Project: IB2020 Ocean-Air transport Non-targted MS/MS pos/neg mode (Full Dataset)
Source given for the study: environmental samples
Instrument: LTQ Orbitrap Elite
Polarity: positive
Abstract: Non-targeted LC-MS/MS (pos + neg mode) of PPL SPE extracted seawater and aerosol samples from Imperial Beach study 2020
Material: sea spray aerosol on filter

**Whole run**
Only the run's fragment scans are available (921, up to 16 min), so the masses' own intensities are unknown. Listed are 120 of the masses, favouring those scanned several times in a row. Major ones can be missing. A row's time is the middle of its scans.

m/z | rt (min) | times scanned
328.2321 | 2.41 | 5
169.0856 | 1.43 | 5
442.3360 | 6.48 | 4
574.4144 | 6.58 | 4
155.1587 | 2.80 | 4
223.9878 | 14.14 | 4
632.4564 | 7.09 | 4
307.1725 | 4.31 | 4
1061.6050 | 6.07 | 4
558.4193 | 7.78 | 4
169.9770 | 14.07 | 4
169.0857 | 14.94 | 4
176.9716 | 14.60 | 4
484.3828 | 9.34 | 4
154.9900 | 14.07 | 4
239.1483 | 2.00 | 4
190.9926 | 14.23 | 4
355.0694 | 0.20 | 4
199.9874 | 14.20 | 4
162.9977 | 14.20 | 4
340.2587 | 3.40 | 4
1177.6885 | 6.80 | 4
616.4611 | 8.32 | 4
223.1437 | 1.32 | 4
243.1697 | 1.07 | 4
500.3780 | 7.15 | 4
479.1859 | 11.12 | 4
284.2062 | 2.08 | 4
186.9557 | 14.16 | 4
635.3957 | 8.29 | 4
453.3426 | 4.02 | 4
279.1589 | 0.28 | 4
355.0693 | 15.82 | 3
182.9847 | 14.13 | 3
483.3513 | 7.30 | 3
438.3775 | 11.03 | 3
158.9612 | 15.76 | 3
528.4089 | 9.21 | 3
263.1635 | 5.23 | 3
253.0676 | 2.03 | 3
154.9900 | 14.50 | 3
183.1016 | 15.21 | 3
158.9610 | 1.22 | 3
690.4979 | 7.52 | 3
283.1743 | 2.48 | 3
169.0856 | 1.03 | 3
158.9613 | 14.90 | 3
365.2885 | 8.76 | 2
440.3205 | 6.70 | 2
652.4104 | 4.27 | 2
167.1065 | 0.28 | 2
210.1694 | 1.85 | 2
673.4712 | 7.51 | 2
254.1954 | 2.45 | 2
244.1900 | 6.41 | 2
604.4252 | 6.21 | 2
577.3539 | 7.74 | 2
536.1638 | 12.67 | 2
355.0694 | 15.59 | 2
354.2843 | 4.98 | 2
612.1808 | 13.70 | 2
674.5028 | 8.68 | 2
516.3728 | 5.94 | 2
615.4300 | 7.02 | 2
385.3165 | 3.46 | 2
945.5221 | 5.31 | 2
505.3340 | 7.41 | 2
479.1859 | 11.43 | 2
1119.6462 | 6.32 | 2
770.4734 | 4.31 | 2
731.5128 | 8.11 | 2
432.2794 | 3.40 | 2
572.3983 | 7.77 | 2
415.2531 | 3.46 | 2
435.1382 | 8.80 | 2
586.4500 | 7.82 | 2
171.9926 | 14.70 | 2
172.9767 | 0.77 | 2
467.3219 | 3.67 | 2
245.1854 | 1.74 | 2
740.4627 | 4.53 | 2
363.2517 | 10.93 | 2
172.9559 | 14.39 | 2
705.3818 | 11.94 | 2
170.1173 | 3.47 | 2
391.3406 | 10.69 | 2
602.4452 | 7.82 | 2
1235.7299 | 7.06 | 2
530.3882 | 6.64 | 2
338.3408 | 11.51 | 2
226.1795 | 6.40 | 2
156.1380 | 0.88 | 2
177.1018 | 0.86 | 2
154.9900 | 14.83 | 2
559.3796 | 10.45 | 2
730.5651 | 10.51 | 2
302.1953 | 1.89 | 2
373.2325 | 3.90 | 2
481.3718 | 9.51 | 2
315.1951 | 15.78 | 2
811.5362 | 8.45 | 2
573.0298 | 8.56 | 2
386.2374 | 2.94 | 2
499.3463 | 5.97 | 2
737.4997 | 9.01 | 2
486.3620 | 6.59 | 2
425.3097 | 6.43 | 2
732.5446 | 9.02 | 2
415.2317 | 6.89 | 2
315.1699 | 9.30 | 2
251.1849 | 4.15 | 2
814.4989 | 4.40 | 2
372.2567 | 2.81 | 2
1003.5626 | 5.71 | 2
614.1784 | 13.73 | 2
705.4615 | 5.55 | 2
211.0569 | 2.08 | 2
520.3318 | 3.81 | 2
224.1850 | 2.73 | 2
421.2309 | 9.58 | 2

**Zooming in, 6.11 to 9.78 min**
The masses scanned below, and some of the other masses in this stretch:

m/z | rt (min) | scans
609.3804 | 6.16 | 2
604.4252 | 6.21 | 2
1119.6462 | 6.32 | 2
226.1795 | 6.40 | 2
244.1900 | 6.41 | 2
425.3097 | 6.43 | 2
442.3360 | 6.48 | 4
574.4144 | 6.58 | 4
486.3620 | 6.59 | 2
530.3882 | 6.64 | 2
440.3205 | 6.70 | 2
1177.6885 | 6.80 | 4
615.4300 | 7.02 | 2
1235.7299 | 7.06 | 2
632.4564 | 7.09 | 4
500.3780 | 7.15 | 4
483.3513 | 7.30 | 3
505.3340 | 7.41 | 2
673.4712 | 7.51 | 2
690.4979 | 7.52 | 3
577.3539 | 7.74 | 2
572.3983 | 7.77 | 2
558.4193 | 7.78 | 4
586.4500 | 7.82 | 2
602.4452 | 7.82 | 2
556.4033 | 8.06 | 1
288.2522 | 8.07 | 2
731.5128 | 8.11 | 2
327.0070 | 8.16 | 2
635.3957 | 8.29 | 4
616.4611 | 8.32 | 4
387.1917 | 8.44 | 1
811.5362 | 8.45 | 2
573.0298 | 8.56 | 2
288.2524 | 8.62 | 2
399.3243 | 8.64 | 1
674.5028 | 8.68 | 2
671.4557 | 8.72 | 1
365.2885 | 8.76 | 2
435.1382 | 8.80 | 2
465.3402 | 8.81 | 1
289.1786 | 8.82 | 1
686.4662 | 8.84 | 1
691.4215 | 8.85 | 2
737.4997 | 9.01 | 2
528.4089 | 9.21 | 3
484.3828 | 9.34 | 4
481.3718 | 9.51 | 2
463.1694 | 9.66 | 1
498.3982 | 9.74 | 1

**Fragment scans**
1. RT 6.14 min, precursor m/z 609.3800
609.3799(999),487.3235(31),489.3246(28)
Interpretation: Ion C28H58NaO12+, likely [M+Na]+ of C28H58O12; structure open. Confidence 0.88. Class: Organooxygen compounds. Another ion of the same compound would help confirm this.

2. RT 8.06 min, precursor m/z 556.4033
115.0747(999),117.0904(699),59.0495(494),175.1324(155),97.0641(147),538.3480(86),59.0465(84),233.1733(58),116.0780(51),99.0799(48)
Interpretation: Ion C27H58NO10+, likely [M+NH4]+ of C27H54O10; structure open. Confidence 0.86. Class: Organooxygen compounds.
Assigned peaks:
  59.0495 = C3H7O+
  97.0641 = C6H9O+
  99.0799 = C6H11O+
  115.0747 = C6H11O2+
  117.0904 = C6H13O2+
  175.1324 = C9H19O3+
  233.1733 = C12H25O4+

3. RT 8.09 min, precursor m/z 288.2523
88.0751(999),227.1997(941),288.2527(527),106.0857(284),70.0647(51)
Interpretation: [M+H]+ of C16H33NO3; a weak lead is Lauryl diethanolamide, CCCCCCCCCCCC(=O)N(CCO)CCO or something close to it. Confidence 0.61. Class: Fatty Acyls.
Assigned peaks:
  70.0647 = C4H8N+
  88.0751 = C4H10NO+
  106.0857 = C4H12NO2+
  227.1997 = C14H27O2+ loss of C2H7NO
  288.2527 = C16H34NO3+ (precursor)

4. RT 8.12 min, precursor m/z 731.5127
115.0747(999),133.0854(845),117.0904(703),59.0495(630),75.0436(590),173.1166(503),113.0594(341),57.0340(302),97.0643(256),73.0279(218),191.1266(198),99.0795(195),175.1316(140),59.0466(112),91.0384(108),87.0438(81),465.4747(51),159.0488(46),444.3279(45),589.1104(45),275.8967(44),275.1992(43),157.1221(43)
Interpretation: Ion C36H75O14+, likely [M+H]+ of C36H74O14; structure open. Confidence 0.73.
Assigned peaks:
  57.0340 = C3H5O+
  59.0495 = C3H7O+
  73.0279 = C3H5O2+
  75.0436 = C3H7O2+
  87.0438 = C4H7O2+
  91.0384 = C3H7O3+
  97.0643 = C6H9O+
  99.0795 = C6H11O+
  113.0594 = C6H9O2+
  115.0747 = C6H11O2+
  117.0904 = C6H13O2+
  133.0854 = C6H13O3+
  157.1221 = C9H17O2+
  173.1166 = C9H17O3+
  175.1316 = C9H19O3+
  191.1266 = C9H19O4+
  275.1992 = C18H27O2+

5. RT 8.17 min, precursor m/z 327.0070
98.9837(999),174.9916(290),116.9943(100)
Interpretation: Tentative composition C9H19Cl3O4P+. Confidence 0.88. Class: Organic phosphoric acids and derivatives.

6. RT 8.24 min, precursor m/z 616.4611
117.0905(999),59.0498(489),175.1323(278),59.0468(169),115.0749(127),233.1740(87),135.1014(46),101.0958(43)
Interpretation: [M+NH4]+ of C30H62O11; best candidate, uncertain: PPG (10), CC(O)COC(C)COC(C)COC(C)COC(C)COC(C)COC(C)COC(C)COC(C)COC(C)CO. Confidence 0.65. Class: Organooxygen compounds.
Chance of each structure for C30H62O11 [M+NH4]+:
  PPG (10), CC(O)COC(C)COC(C)COC(C)COC(C)COC(C)COC(C)COC(C)COC(C)COC(C)CO, p=65%
  CC(O)COC(C)COC(C)COC(C)COC(C)COCC(C)OCC(C)OCC(C)OCC(C)OCC(C)O, p=7%
  something else, p=28%
Assigned peaks:
  59.0498 = C3H7O+
  101.0958 = C6H13O+
  115.0749 = C6H11O2+
  117.0905 = C6H13O2+
  135.1014 = C6H15O3+
  175.1323 = C9H19O3+
  233.1740 = C12H25O4+

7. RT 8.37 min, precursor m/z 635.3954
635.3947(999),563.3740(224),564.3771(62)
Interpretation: Tentative composition C30H60NaO12+. Confidence 0.63.
Chance of each structure for C30H60O12 [M+Na]+:
  CCCCCCCCCOCCOCCOCCOCCOCCOCCOCCOCCOCCOCCC(=O)O (in silico), p=16%
  something else, p=84%
Assigned peaks:
  563.3740 = C27H56NaO10+ loss of C3H4O2
  635.3947 = C30H60NaO12+ (precursor)

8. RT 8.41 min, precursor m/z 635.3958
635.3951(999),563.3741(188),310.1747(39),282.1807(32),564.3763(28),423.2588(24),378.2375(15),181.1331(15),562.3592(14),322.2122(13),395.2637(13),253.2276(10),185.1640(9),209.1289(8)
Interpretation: Ion C30H60NaO12+, likely [M+Na]+ of C30H60O12; structure open. Another ion of the same compound would help confirm this. Confidence 0.71.
Assigned peaks:
  282.1807 = C16H26O4+•
  395.2637 = C19H39O8+
  423.2588 = C20H39O9+
  563.3741 = C27H56NaO10+ loss of C3H4O2
  635.3951 = C30H60NaO12+ (precursor)

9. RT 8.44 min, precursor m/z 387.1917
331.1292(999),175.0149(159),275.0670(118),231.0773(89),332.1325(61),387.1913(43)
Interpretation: Tentative composition C21H27N2O5+. A better scan would help confirm this.

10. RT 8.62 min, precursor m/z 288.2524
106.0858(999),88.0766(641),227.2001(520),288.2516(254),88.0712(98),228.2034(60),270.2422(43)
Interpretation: [M+H]+ of C16H33NO3; probably Lauryl diethanolamide, CCCCCCCCCCCC(=O)N(CCO)CCO or a near isomer. Confidence 0.86. Class: Fatty Acyls.
Assigned peaks:
  106.0858 = C4H12NO2+
  227.2001 = C14H27O2+ loss of C2H7NO
  270.2422 = C16H32NO2+ loss of H2O
  288.2516 = C16H34NO3+ (precursor)

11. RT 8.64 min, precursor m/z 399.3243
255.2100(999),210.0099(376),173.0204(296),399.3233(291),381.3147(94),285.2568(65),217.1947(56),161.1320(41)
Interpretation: Ion C27H43O2+, likely [M+H]+ of C27H42O2; structure open. Confidence 0.76. Class: Prenol lipids.
Chance of each structure:
  Tigogenin, CC1CCC2(OC1)OC1CC3C4CCC5CC(O)CCC5(C)C4CCC3(C)C1C2C as [M+H-H2O]+, p=7%
  CC1CCC2(OC1)OC1CC3C4CCC5C=CCCC5(C)C4CCC3(C)C1C2C as [M+H]+ (in silico), p=6%
  something else, p=87%
Assigned peaks:
  161.1320 = C12H17+
  217.1947 = C16H25+
  255.2100 = C19H27+
  285.2568 = C21H33+
  381.3147 = C27H41O+ loss of H2O
  399.3233 = C27H43O2+ (precursor)

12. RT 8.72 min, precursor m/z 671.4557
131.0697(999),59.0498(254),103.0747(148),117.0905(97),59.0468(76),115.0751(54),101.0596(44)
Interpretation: Tentative composition C33H67O13+. Confidence 0.66.
Chance of each structure for C33H66O13 [M+H]+:
  CC(O)COC(C)COC(C)COC(C)COC(C)COC(C)COC(C)COC(C)COC(C)COC(C)COCCC(=O)O, p=27%
  something else, p=73%
Assigned peaks:
  59.0498 = C3H7O+
  101.0596 = C5H9O2+
  103.0747 = C5H11O2+
  115.0751 = C6H11O2+
  117.0905 = C6H13O2+
  131.0697 = C6H11O3+

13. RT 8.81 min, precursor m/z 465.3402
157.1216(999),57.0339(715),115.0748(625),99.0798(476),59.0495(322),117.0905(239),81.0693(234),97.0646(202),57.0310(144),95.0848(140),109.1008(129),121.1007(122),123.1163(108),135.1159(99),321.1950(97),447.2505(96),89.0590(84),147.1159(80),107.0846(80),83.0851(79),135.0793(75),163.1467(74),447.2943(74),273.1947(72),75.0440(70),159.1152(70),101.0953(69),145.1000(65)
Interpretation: Ion C24H49O8+, likely [M+H]+ of C24H48O8; structure open. Confidence 0.76.
Assigned peaks:
  57.0339 = C3H5O+
  59.0495 = C3H7O+
  75.0440 = C3H7O2+
  81.0693 = C6H9+
  83.0851 = C6H11+
  89.0590 = C4H9O2+
  95.0848 = C7H11+
  97.0646 = C6H9O+
  99.0798 = C6H11O+
  101.0953 = C6H13O+
  107.0846 = C8H11+
  109.1008 = C8H13+
  115.0748 = C6H11O2+
  117.0905 = C6H13O2+
  121.1007 = C9H13+
  123.1163 = C9H15+
  135.0793 = C9H11O+
  135.1159 = C10H15+
  145.1000 = C11H13+
  147.1159 = C11H15+
  157.1216 = C9H17O2+
  163.1467 = C12H19+

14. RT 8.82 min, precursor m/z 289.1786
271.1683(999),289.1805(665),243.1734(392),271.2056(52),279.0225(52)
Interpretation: Losses from the precursor: H2O to 271.1683, CH2O2 to 243.1734. Tentative formulas, best first: C18H25O3+ 0.95. The first would be C18H24O3 as [M+H]+. Assuming C18H25O3+: fragments: 271.1683 C18H23O2+, 243.1734 C17H23O+. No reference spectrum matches.

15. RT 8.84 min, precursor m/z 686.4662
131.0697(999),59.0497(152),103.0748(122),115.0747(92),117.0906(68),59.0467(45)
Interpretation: Tentative composition C33H68NO13+. Confidence 0.68.
Assigned peaks:
  59.0497 = C3H7O+
  103.0748 = C5H11O2+
  115.0747 = C6H11O2+
  117.0906 = C6H13O2+
  131.0697 = C6H11O3+

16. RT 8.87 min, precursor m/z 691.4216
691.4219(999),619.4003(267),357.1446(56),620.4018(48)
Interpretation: Tentative composition C33H64NaO13+. Another ion of the same compound would help confirm this. Confidence 0.73.

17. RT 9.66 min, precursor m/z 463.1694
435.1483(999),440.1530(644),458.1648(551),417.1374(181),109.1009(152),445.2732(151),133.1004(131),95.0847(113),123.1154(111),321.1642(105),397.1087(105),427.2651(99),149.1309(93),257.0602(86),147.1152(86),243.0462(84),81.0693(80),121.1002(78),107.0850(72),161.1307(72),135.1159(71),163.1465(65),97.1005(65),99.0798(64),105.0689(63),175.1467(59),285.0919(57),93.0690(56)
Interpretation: Low-mass fragments fit 135.1159 C10H15+, 133.1004 C10H13+, 121.1002 C9H13+, 109.1009 C8H13+, 107.0850 C8H11+, 105.0689 C8H9+, 99.0798 C6H11O+, 97.1005 C7H13+, 95.0847 C7H11+, 93.0690 C7H9+, 81.0693 C6H9+. No confident formula. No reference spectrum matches.

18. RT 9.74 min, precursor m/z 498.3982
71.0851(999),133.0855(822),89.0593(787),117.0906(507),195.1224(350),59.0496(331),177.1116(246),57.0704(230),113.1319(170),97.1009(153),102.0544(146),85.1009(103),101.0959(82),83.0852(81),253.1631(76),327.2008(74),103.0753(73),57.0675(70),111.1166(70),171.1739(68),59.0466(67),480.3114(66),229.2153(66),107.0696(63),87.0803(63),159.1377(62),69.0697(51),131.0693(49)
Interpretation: Ion C25H56NO8+, likely [M+NH4]+ of C25H52O8; structure open. Confidence 0.75.
Chance of each structure for C25H52O8 [M+NH4]+:
  CCCCCCCCCCCOCCOCCOCCOCCOCCOCCOCCO, p=38%
  CCCCCCCCCCCCOCC(O)COCCOCCOCCOCCOCCO, p=9%
  something else, p=53%
Assigned peaks:
  57.0704 = C4H9+
  59.0496 = C3H7O+
  69.0697 = C5H9+
  71.0851 = C5H11+
  83.0852 = C6H11+
  85.1009 = C6H13+
  87.0803 = C5H11O+
  89.0593 = C4H9O2+
  97.1009 = C7H13+
  101.0959 = C6H13O+
  103.0753 = C5H11O2+
  107.0696 = C4H11O3+
  111.1166 = C8H15+
  113.1319 = C8H17+
  117.0906 = C6H13O2+
  131.0693 = C6H11O3+
  133.0855 = C6H13O3+
  159.1377 = C9H19O2+
  171.1739 = C11H23O+
  177.1116 = C8H17O4+
  195.1224 = C8H19O5+
  229.2153 = C14H29O2+
  253.1631 = C11H25O6+
  327.2008 = C14H31O8+

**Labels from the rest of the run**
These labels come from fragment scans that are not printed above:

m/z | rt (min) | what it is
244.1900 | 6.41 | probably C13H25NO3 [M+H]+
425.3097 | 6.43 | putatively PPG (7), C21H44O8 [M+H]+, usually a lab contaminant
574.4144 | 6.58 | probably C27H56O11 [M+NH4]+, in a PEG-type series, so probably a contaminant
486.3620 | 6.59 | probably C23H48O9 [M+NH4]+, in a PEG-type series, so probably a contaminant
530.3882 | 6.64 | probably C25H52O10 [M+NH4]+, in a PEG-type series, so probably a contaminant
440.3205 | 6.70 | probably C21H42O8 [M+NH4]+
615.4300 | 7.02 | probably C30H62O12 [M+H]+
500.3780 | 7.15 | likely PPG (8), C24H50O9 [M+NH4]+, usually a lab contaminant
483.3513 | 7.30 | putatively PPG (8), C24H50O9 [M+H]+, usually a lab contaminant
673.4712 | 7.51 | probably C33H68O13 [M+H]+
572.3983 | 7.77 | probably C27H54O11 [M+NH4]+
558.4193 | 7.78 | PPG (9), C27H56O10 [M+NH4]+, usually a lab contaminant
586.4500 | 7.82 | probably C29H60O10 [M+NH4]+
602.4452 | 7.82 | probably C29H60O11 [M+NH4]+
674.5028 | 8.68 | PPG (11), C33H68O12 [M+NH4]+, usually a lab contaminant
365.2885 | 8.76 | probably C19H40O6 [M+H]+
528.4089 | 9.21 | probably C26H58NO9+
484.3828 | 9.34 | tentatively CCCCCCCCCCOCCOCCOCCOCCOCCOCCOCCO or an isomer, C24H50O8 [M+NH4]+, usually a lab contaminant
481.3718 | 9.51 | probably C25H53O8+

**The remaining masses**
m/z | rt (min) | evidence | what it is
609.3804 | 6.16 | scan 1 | probably C28H58O12 [M+Na]+
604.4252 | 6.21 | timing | probably [M+NH4]+ of the molecule that gives 609.3804 (C28H58O12)
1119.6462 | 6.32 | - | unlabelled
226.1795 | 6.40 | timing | probably [M+H-H2O]+ of the molecule that gives 244.1900 (C13H25NO3)
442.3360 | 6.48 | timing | probably [M+NH4]+ of the molecule that gives 425.3097 (putatively PPG (7)), usually a lab contaminant
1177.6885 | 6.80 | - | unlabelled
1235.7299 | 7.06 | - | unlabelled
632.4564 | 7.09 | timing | probably [M+NH4]+ of the molecule that gives 615.4300 (C30H62O12)
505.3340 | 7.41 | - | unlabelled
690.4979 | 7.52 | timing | probably [M+NH4]+ of the molecule that gives 673.4712 (C33H68O13)
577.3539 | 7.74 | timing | probably [M+Na]+ of the molecule that gives 572.3983 (C27H54O11)
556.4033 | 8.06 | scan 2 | probably C27H54O10 [M+NH4]+
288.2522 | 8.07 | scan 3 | tentatively Lauryl diethanolamide or an isomer, C16H33NO3 [M+H]+, usually a lab contaminant
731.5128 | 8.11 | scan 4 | probably C36H74O14 [M+H]+
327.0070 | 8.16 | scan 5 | tentatively C9H19Cl3O4P+
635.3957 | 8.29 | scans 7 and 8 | probably C30H60O12 [M+Na]+
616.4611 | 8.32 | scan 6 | tentatively PPG (10), C30H62O11 [M+NH4]+, usually a lab contaminant
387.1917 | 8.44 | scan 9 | tentatively C21H27N2O5+
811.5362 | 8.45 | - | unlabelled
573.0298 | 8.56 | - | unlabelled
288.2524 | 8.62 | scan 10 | likely Lauryl diethanolamide or an isomer, C16H33NO3 [M+H]+, usually a lab contaminant
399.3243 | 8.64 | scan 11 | probably C27H42O2 [M+H]+
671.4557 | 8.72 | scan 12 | tentatively C33H67O13+
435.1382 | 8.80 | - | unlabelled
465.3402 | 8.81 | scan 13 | probably C24H48O8 [M+H]+
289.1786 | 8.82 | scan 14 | unlabelled
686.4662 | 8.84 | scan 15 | tentatively C33H68NO13+
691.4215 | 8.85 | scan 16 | tentatively C33H64NaO13+
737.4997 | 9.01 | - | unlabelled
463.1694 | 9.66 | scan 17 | unlabelled
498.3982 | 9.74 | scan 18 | probably C25H52O8 [M+NH4]+

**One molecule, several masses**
- At 6.16 min, 2 masses probably come from one molecule, C28H58O12: 609.3804 [M+Na]+ and 604.4252 [M+NH4]+.
- At 6.41 min, 2 masses probably come from one molecule, C13H25NO3: 244.1900 [M+H]+ and 226.1795 [M+H-H2O]+.
- At 6.43 min, 2 masses probably come from one molecule, putatively PPG (7) (C21H44O8), usually a lab contaminant: 425.3097 [M+H]+ and 442.3360 [M+NH4]+.
- At 7.02 min, 2 masses probably come from one molecule, C30H62O12: 615.4300 [M+H]+ and 632.4564 [M+NH4]+.
- At 7.51 min, 2 masses probably come from one molecule, C33H68O13: 673.4712 [M+H]+ and 690.4979 [M+NH4]+.
- At 7.77 min, 2 masses probably come from one molecule, C27H54O11: 572.3983 [M+NH4]+ and 577.3539 [M+Na]+.